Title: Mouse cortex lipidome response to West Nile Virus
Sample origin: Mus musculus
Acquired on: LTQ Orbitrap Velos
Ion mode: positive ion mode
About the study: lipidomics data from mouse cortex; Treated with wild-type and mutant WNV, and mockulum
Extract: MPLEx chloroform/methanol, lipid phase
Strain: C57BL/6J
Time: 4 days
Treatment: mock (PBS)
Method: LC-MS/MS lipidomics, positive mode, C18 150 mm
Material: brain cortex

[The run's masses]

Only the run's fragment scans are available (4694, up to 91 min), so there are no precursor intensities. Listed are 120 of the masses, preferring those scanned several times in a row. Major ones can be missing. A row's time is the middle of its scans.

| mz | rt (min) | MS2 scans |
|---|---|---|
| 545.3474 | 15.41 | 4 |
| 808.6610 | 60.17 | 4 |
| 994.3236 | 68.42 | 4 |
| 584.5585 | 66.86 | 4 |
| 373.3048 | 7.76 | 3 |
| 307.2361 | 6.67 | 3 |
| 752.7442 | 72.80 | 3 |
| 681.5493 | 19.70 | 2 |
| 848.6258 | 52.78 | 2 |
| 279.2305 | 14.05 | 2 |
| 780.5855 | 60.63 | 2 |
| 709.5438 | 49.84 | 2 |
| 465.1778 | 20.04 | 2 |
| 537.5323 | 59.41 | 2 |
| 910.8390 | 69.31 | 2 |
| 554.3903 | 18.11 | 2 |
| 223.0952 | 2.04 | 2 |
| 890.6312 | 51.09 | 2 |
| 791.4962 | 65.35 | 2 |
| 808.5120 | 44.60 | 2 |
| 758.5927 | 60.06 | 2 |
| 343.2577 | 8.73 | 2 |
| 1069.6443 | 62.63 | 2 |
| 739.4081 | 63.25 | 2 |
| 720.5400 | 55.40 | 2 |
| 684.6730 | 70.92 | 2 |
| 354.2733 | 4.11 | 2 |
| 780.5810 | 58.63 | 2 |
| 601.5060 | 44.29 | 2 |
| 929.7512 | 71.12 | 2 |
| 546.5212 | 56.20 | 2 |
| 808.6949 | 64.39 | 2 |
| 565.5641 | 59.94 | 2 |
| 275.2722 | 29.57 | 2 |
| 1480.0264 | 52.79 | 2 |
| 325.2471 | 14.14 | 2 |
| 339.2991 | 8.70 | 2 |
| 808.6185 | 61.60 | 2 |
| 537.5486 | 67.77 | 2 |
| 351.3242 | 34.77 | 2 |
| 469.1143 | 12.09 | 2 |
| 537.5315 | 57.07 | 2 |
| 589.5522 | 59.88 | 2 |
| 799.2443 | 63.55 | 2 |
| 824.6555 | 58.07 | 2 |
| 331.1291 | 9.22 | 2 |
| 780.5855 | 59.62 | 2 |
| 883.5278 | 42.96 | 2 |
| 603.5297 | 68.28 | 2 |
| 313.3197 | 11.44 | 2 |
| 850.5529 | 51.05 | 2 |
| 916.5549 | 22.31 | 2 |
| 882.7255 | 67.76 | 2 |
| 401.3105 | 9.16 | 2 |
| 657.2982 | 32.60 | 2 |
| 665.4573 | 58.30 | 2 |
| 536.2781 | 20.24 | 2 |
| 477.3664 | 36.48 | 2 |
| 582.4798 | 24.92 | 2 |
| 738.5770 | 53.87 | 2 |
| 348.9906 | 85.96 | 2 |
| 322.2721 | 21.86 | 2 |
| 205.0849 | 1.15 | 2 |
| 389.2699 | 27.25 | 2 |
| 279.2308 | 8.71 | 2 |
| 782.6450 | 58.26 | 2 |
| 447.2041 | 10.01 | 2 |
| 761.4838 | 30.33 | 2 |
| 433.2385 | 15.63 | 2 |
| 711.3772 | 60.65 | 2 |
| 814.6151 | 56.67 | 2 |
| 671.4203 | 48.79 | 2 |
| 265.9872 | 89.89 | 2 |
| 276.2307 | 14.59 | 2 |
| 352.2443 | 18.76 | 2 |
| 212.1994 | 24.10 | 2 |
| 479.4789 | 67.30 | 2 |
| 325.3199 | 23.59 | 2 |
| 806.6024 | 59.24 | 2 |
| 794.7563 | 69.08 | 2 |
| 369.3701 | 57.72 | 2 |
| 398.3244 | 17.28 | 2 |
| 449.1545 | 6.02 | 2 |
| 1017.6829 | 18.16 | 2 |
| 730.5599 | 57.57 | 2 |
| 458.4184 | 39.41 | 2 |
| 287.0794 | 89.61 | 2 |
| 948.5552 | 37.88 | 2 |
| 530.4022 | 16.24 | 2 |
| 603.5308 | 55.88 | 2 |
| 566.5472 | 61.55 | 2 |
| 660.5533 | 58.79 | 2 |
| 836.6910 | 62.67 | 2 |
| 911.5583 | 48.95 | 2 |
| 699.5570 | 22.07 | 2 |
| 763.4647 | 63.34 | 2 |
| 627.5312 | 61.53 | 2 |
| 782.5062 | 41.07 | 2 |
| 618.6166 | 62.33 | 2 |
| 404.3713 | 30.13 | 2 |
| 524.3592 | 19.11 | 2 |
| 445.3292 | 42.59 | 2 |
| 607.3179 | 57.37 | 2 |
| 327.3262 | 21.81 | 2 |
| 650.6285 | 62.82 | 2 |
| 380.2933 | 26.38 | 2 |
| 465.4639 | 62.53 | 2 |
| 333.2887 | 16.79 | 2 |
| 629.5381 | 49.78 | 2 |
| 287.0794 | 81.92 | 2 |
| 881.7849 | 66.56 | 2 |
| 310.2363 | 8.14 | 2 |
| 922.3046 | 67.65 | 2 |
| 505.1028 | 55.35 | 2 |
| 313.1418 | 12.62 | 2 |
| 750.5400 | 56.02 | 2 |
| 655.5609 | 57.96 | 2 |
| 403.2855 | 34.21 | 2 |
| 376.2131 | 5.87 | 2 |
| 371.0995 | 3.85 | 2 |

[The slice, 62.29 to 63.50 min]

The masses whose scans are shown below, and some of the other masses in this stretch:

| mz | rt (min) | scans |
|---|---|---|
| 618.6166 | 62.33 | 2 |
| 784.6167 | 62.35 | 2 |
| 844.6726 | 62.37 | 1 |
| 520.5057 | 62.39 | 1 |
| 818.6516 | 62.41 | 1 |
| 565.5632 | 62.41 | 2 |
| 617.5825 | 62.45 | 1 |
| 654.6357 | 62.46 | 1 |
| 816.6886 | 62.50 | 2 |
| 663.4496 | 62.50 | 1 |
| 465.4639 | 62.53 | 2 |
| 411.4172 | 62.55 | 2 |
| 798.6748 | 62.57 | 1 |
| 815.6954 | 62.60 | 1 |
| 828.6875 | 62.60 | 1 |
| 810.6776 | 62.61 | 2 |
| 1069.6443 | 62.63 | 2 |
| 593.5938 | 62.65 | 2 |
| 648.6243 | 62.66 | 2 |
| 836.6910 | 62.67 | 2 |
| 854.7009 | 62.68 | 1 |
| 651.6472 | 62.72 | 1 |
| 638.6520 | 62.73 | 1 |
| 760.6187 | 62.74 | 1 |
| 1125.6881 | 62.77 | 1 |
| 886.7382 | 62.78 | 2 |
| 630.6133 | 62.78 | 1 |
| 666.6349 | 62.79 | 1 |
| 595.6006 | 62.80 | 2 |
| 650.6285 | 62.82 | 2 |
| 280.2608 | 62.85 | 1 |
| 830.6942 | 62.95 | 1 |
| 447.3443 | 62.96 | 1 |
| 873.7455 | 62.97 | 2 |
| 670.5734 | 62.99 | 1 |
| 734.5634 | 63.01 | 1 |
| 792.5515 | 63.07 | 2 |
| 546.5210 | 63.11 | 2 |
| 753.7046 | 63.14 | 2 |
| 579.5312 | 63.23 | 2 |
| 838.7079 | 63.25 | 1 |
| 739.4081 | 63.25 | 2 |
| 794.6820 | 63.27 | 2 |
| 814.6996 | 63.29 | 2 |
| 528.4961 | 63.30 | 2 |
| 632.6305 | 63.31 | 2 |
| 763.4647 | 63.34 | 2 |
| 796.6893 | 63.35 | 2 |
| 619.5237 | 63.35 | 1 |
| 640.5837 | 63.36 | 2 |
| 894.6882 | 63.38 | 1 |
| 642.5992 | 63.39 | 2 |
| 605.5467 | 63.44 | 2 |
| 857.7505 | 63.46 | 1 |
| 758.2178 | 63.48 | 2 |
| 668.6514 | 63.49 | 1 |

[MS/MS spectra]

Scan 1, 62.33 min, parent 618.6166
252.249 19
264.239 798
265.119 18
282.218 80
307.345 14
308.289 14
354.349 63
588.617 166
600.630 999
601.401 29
The ion is C41H80NO2+. A better scan would help confirm this. Some main peaks are unassigned, so the spectrum may be mixed.

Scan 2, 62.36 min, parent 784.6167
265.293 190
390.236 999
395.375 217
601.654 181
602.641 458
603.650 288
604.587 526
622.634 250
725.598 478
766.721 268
The ion is C45H87NO7P+. A better scan would help confirm this.

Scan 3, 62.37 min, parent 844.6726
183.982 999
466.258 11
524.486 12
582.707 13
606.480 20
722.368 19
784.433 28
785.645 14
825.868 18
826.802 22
Best ion formula, uncertain: C48H95NO8P+. A better scan would help confirm this. Some main peaks are unassigned, so the spectrum may be mixed.

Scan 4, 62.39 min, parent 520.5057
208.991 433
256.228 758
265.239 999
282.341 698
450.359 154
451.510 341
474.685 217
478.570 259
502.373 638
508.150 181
Best ion formula, uncertain: C34H66NO2+. A better scan would help confirm this.

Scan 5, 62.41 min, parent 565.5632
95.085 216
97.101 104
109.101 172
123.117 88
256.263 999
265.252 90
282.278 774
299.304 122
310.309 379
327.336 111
Ion C36H73N2O2+, likely [M+H]+ of C36H72N2O2; structure open. (p = 0.99). Class: Fatty Acyls.
Assigned peaks: m/z 327.336 C20H43N2O+ | m/z 310.309 C20H40NO+ | m/z 299.304 C18H39N2O+ | m/z 282.278 C18H36NO+ | m/z 265.252 C18H33O+ | m/z 256.263 C16H34NO+ | m/z 123.117 C9H15+ | m/z 109.101 C8H13+ | m/z 97.101 C7H13+ | m/z 95.085 C7H11+
Candidates for C36H72N2O2 [M+H]+, with the chance of each: CCCCCCCCCCCCCCCCCC(=O)NC(C)NC(=O)CCCCCCCCCCCCCCC (in silico) 0.17 | N-[1-(hexadecanoylamino)butyl]hexadecanamide, CCCCCCCCCCCCCCCC(=O)NC(CCC)NC(=O)CCCCCCCCCCCCCCC 0.05 | something else 0.78

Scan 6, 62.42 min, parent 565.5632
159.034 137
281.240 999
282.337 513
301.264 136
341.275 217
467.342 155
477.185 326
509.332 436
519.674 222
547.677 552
The ion is C36H73N2O2+. A better scan would help confirm this.

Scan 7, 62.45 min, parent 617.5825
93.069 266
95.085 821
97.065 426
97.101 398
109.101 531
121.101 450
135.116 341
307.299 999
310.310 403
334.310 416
Tentative formulas, best first: C41H77O3+, score 0.89. Top candidate: [M+H]+ of C41H76O3. Under C41H77O3+: fragment formulas: 307.299 C21H39O+, 135.116 C10H15+, 121.101 C9H13+, 109.101 C8H13+, 97.101 C7H13+, 97.065 C6H9O+, 95.085 C7H11+, 93.069 C7H9+.

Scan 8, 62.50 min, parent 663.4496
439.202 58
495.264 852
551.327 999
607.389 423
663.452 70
Likely Tris(2,4-di-tert-butylphenyl)phosphate, CC(C)(C)c1ccc(OP(=O)(Oc2ccc(C(C)(C)C)cc2C(C)(C)C)Oc2ccc(C(C)(C)C)cc2C(C)(C)C)c(C(C)(C)C)c1 (C42H63O4P, [M+H]+). (p = 0.80). Class: Organic phosphoric acids and derivatives.
Assigned peaks: m/z 663.452 precursor | m/z 607.389 C38H56O4P+ | m/z 551.327 C34H48O4P+ | m/z 495.264 C30H40O4P+ | m/z 439.202 C26H32O4P+
Candidates for C42H63O4P [M+H]+, with the chance of each: Tris(2,4-di-tert-butylphenyl)phosphate, CC(C)(C)c1ccc(OP(=O)(Oc2ccc(C(C)(C)C)cc2C(C)(C)C)Oc2ccc(C(C)(C)C)cc2C(C)(C)C)c(C(C)(C)C)c1 0.80 | tris(3,5-ditert-butylphenyl) phosphate, CC(C)(C)c1cc(OP(=O)(Oc2cc(C(C)(C)C)cc(C(C)(C)C)c2)Oc2cc(C(C)(C)C)cc(C(C)(C)C)c2)cc(C(C)(C)C)c1 0.04 | something else 0.16

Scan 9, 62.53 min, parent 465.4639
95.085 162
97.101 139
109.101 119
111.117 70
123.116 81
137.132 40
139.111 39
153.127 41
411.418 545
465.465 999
Tentative formulas, best first: C31H61O2+, score 0.88. Under C31H61O2+: assigned product ions: 411.418 C27H55O2+, 153.127 C10H17O+, 139.111 C9H15O+, 137.132 C10H17+, 123.116 C9H15+, 111.117 C8H15+, 109.101 C8H13+, 97.101 C7H13+, 95.085 C7H11+.

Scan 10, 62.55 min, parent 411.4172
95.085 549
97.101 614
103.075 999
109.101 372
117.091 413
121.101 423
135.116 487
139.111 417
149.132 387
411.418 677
The ion is C27H55O2+. (p = 0.91). Class: Fatty Acyls.
Assigned peaks: m/z 411.418 precursor | m/z 149.132 C11H17+ | m/z 139.111 C9H15O+ | m/z 135.116 C10H15+ | m/z 121.101 C9H13+ | m/z 117.091 C6H13O2+ | m/z 109.101 C8H13+ | m/z 103.075 C5H11O2+ | m/z 97.101 C7H13+ | m/z 95.085 C7H11+

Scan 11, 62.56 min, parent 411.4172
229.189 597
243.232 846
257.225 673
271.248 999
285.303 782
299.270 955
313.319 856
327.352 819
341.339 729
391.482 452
Best ion formula, uncertain: C27H55O2+. A better scan would help confirm this. Some main peaks are unassigned, so the spectrum may be mixed.

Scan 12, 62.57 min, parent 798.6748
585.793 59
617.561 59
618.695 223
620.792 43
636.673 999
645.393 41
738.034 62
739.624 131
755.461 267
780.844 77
The ion is C47H92NO8+. A better scan would help confirm this.

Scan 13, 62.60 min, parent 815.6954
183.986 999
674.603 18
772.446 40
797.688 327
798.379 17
Best ion formula, uncertain: C47H96N2O6P+.

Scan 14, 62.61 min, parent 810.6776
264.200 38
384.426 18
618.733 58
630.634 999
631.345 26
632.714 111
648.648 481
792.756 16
Best ion formula, uncertain: C48H92NO8+.

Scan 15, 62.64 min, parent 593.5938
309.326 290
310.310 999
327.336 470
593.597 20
[M+H]+ of C38H76N2O2; probably CCCCCCCCCCCCCCCCCC(=O)NCCNC(=O)CCCCCCCCCCCCCCCCC or a near isomer. (p = 0.75). Class: Fatty Acyls.
Assigned peaks: m/z 593.597 precursor | m/z 327.336 C20H43N2O+ | m/z 310.310 C20H40NO+ | m/z 309.326 C20H41N2+

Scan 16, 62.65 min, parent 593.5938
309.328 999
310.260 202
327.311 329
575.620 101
The ion is C38H77N2O2+. A better scan would help confirm this.

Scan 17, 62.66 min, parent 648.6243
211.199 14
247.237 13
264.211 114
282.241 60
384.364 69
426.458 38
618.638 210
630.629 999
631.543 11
Reads as inorganic or metal-containing ion. (p = 0.80)

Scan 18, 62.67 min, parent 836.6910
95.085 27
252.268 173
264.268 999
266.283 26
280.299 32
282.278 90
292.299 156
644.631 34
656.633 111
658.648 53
HexCer 18:1;O2/26:2, C50H93NO8, [M+H]+; hexosylceramide by its class-specific fragments.
Assigned peaks: m/z 658.648 C44H84NO2+ | m/z 656.633 C44H82NO2+ | m/z 292.299 C20H38N+ | m/z 282.278 C18H36NO+ | m/z 264.268 C18H34N+ | m/z 252.268 C17H34N+

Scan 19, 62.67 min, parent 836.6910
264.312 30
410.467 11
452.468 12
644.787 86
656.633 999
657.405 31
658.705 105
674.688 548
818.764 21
Tentatively the lipid HexCer 44:3;O2 (C50H93NO8, [M+H]+). A better scan would help confirm this. (p = 0.59).
Assigned peaks: m/z 656.633 C44H82NO2+

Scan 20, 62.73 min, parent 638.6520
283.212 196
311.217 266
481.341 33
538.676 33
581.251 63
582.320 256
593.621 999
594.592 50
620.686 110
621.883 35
Tentative formulas, best first: C40H84N3O2+, score 0.08.

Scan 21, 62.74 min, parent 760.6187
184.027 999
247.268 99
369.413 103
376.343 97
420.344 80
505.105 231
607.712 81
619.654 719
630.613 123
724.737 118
Best ion formula, uncertain: C43H87NO7P+. A better scan would help confirm this.

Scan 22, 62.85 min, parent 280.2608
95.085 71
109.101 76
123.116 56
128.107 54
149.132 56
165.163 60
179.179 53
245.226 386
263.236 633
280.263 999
The ion is C18H34NO+. (p = 1.00). Class: Fatty Acyls.
Assigned peaks: m/z 280.263 precursor | m/z 263.236 C18H31O+ | m/z 245.226 C18H29+ | m/z 179.179 C13H23+ | m/z 165.163 C12H21+ | m/z 149.132 C11H17+ | m/z 128.107 C7H14NO+ | m/z 123.116 C9H15+ | m/z 109.101 C8H13+ | m/z 95.085 C7H11+

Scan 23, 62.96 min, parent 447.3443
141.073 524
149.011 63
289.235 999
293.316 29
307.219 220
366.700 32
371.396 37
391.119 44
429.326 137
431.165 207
Best ion formula, uncertain: C28H47O4+.

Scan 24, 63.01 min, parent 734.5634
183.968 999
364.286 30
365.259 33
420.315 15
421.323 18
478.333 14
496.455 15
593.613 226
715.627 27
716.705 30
Best ion formula, uncertain: C40H81NO8P+. A better scan would help confirm this. Some main peaks are unassigned, so the spectrum may be mixed.

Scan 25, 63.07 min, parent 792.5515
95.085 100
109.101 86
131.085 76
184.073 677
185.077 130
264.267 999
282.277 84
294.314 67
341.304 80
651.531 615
The ion is C45H79NO8P+. (p = 1.00). Class: Glycerophospholipids.
Assigned peaks: m/z 341.304 C21H41O3+ | m/z 294.314 C20H40N+ | m/z 264.267 C18H34N+ | m/z 184.073 C5H15NO4P+ | m/z 131.085 C10H11+ | m/z 109.101 C8H13+ | m/z 95.085 C7H11+

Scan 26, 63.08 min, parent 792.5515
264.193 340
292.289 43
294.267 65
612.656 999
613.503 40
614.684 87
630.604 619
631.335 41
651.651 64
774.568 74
The ion is C45H79NO8P+. A better scan would help confirm this. Some main peaks are unassigned, so the spectrum may be mixed.

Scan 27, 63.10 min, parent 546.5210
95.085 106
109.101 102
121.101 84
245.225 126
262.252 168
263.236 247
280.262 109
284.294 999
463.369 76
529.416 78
Ion C36H68NO2+, likely [M+H]+ of C36H67NO2; structure open. (p = 0.84).
Assigned peaks: m/z 284.294 C18H38NO+ | m/z 280.262 C18H34NO+ | m/z 263.236 C18H31O+ | m/z 262.252 C18H32N+ | m/z 245.225 C18H29+ | m/z 121.101 C9H13+ | m/z 109.101 C8H13+ | m/z 95.085 C7H11+
Candidates for C36H67NO2 [M+H]+, with the chance of each: CCCCCC=CCC=CCCCCCCCC(=O)NC(=O)CCCCCCCCCCCCCCCCC (in silico) 0.16 | something else 0.84

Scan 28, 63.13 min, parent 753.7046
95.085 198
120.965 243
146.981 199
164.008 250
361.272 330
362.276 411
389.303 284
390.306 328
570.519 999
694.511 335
Fragments with one fitting formula: 95.085 C7H11+.

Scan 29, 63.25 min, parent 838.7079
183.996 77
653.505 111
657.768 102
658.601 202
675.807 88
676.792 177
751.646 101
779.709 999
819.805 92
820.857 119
Likely the lipid HexCer 44:2;O2 (C50H95NO8, [M+H]+). A better scan would help confirm this. (p = 0.76).
Assigned peaks: m/z 779.709 C49H95O6+ | m/z 658.601 C47H78O+•

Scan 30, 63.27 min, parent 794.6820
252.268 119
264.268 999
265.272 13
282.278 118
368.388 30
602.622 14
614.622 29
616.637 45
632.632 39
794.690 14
Ion C48H92NO7+, likely [M+H-H2O]+ of C48H93NO8; structure open. (p = 0.99). Class: Sphingolipids.
Assigned peaks: m/z 794.690 precursor | m/z 616.637 C42H82NO+ | m/z 282.278 C18H36NO+ | m/z 264.268 C18H34N+ | m/z 252.268 C17H34N+

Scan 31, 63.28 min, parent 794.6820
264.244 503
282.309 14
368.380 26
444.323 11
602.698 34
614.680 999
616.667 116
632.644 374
Best ion formula, uncertain: C48H92NO7+.

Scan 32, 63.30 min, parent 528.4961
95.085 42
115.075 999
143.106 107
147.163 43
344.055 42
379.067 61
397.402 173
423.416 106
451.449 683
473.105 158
Best ion formula, uncertain: C32H66NO4+. (p = 0.77).
Assigned peaks: m/z 451.449 C30H59O2+ | m/z 397.402 C26H53O2+ | m/z 143.106 C8H15O2+ | m/z 115.075 C6H11O2+ | m/z 95.085 C7H11+

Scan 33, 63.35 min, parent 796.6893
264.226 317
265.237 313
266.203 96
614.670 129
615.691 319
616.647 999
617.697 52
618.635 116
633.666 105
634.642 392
Best ion formula, uncertain: C48H92NO7+. The selected precursor is its M+2 isotope peak.

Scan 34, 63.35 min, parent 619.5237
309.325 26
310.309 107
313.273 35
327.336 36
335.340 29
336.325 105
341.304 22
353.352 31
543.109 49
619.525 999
Best ion formula, uncertain: C37H72NaO5+. A better scan would help confirm this.

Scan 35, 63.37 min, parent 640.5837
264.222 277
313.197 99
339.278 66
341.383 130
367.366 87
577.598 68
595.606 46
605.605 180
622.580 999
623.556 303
Best ion formula, uncertain: C39H78NO5+.

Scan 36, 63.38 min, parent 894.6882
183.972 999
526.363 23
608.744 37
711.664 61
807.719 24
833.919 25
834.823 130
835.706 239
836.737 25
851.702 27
Best ion formula, uncertain: C52H97NO8P+. A better scan would help confirm this. Some main peaks are unassigned, so the spectrum may be mixed.

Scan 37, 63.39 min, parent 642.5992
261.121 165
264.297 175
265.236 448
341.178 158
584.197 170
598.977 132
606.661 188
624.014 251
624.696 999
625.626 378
Best ion formula, uncertain: C39H80NO5+. A better scan would help confirm this.

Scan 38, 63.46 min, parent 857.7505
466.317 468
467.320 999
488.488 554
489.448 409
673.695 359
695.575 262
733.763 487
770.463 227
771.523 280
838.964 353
Best ion formula, uncertain: C50H101N2O8+. A better scan would help confirm this.

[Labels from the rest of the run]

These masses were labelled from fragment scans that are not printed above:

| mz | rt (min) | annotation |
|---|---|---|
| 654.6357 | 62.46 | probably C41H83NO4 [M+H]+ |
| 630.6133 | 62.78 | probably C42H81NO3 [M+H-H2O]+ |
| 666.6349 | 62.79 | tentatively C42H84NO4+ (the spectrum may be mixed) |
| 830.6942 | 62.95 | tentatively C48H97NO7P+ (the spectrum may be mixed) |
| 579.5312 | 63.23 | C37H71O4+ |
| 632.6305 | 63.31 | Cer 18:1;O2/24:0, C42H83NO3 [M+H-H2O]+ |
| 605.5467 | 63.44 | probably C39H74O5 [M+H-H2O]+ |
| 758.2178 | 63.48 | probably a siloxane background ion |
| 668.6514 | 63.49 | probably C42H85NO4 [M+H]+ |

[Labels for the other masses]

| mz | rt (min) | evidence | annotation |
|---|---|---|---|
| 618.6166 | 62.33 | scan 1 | probably C41H80NO2+ (the spectrum may be mixed) |
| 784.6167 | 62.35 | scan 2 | probably C45H87NO7P+ |
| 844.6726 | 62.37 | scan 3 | tentatively C48H95NO8P+ (the spectrum may be mixed) |
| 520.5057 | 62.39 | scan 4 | tentatively C34H66NO2+ |
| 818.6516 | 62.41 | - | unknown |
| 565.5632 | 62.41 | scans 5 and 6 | probably C36H72N2O2 [M+H]+ |
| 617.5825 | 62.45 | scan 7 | unknown |
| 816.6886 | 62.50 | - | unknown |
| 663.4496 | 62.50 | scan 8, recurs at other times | likely Tris(2,4-di-tert-butylphenyl)phosphate, C42H63O4P [M+H]+, usually a lab contaminant (perhaps background, or a peak's tail) |
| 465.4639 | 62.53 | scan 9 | unknown |
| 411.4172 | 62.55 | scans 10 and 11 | C27H55O2+ |
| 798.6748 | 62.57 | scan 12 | probably C47H92NO8+ |
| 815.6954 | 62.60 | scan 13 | tentatively C47H96N2O6P+ |
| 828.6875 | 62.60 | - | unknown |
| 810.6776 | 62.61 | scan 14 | tentatively C48H92NO8+ |
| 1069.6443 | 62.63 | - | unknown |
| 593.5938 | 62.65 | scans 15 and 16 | likely CCCCCCCCCCCCCCCCCC(=O)NCCNC(=O)CCCCCCCCCCCCCCCCC or an isomer, C38H76N2O2 [M+H]+, usually a lab contaminant |
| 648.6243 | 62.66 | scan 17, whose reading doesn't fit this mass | unknown |
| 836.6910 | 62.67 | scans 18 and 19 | HexCer 18:1;O2/26:2, C50H93NO8 [M+H]+ |
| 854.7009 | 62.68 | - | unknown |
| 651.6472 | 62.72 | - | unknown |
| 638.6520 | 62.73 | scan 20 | unknown |
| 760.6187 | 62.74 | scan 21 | tentatively C43H87NO7P+ |
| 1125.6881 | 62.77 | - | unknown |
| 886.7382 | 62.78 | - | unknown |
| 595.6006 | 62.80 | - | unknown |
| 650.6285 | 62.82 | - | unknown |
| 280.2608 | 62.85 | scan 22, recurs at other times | C18H34NO+ (perhaps background, or a peak's tail) |
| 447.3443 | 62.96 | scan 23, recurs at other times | tentatively C28H47O4+ (perhaps background, or a peak's tail) |
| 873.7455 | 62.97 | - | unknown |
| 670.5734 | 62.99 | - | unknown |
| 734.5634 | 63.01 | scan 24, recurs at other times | tentatively C40H81NO8P+ (the spectrum may be mixed) (perhaps background, or a peak's tail) |
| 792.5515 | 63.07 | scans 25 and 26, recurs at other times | C45H79NO8P+ (perhaps background, or a peak's tail) |
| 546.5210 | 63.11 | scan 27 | probably C36H67NO2 [M+H]+ |
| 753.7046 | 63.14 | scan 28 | unknown |
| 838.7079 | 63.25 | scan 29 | likely HexCer 44:2;O2, C50H95NO8 [M+H]+ |
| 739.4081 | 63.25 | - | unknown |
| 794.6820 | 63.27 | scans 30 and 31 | probably C48H93NO8 [M+H-H2O]+ |
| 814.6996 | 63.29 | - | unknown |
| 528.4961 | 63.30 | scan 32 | tentatively C32H66NO4+ |
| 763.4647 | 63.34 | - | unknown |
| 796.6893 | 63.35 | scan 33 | perhaps an isotope peak of C48H92NO7+ |
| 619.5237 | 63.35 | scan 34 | tentatively C37H72NaO5+ |
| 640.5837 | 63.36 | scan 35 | tentatively C39H78NO5+ |
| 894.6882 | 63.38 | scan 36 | tentatively C52H97NO8P+ (the spectrum may be mixed) |
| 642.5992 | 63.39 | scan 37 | tentatively C39H80NO5+ |
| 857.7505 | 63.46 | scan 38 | tentatively C50H101N2O8+ |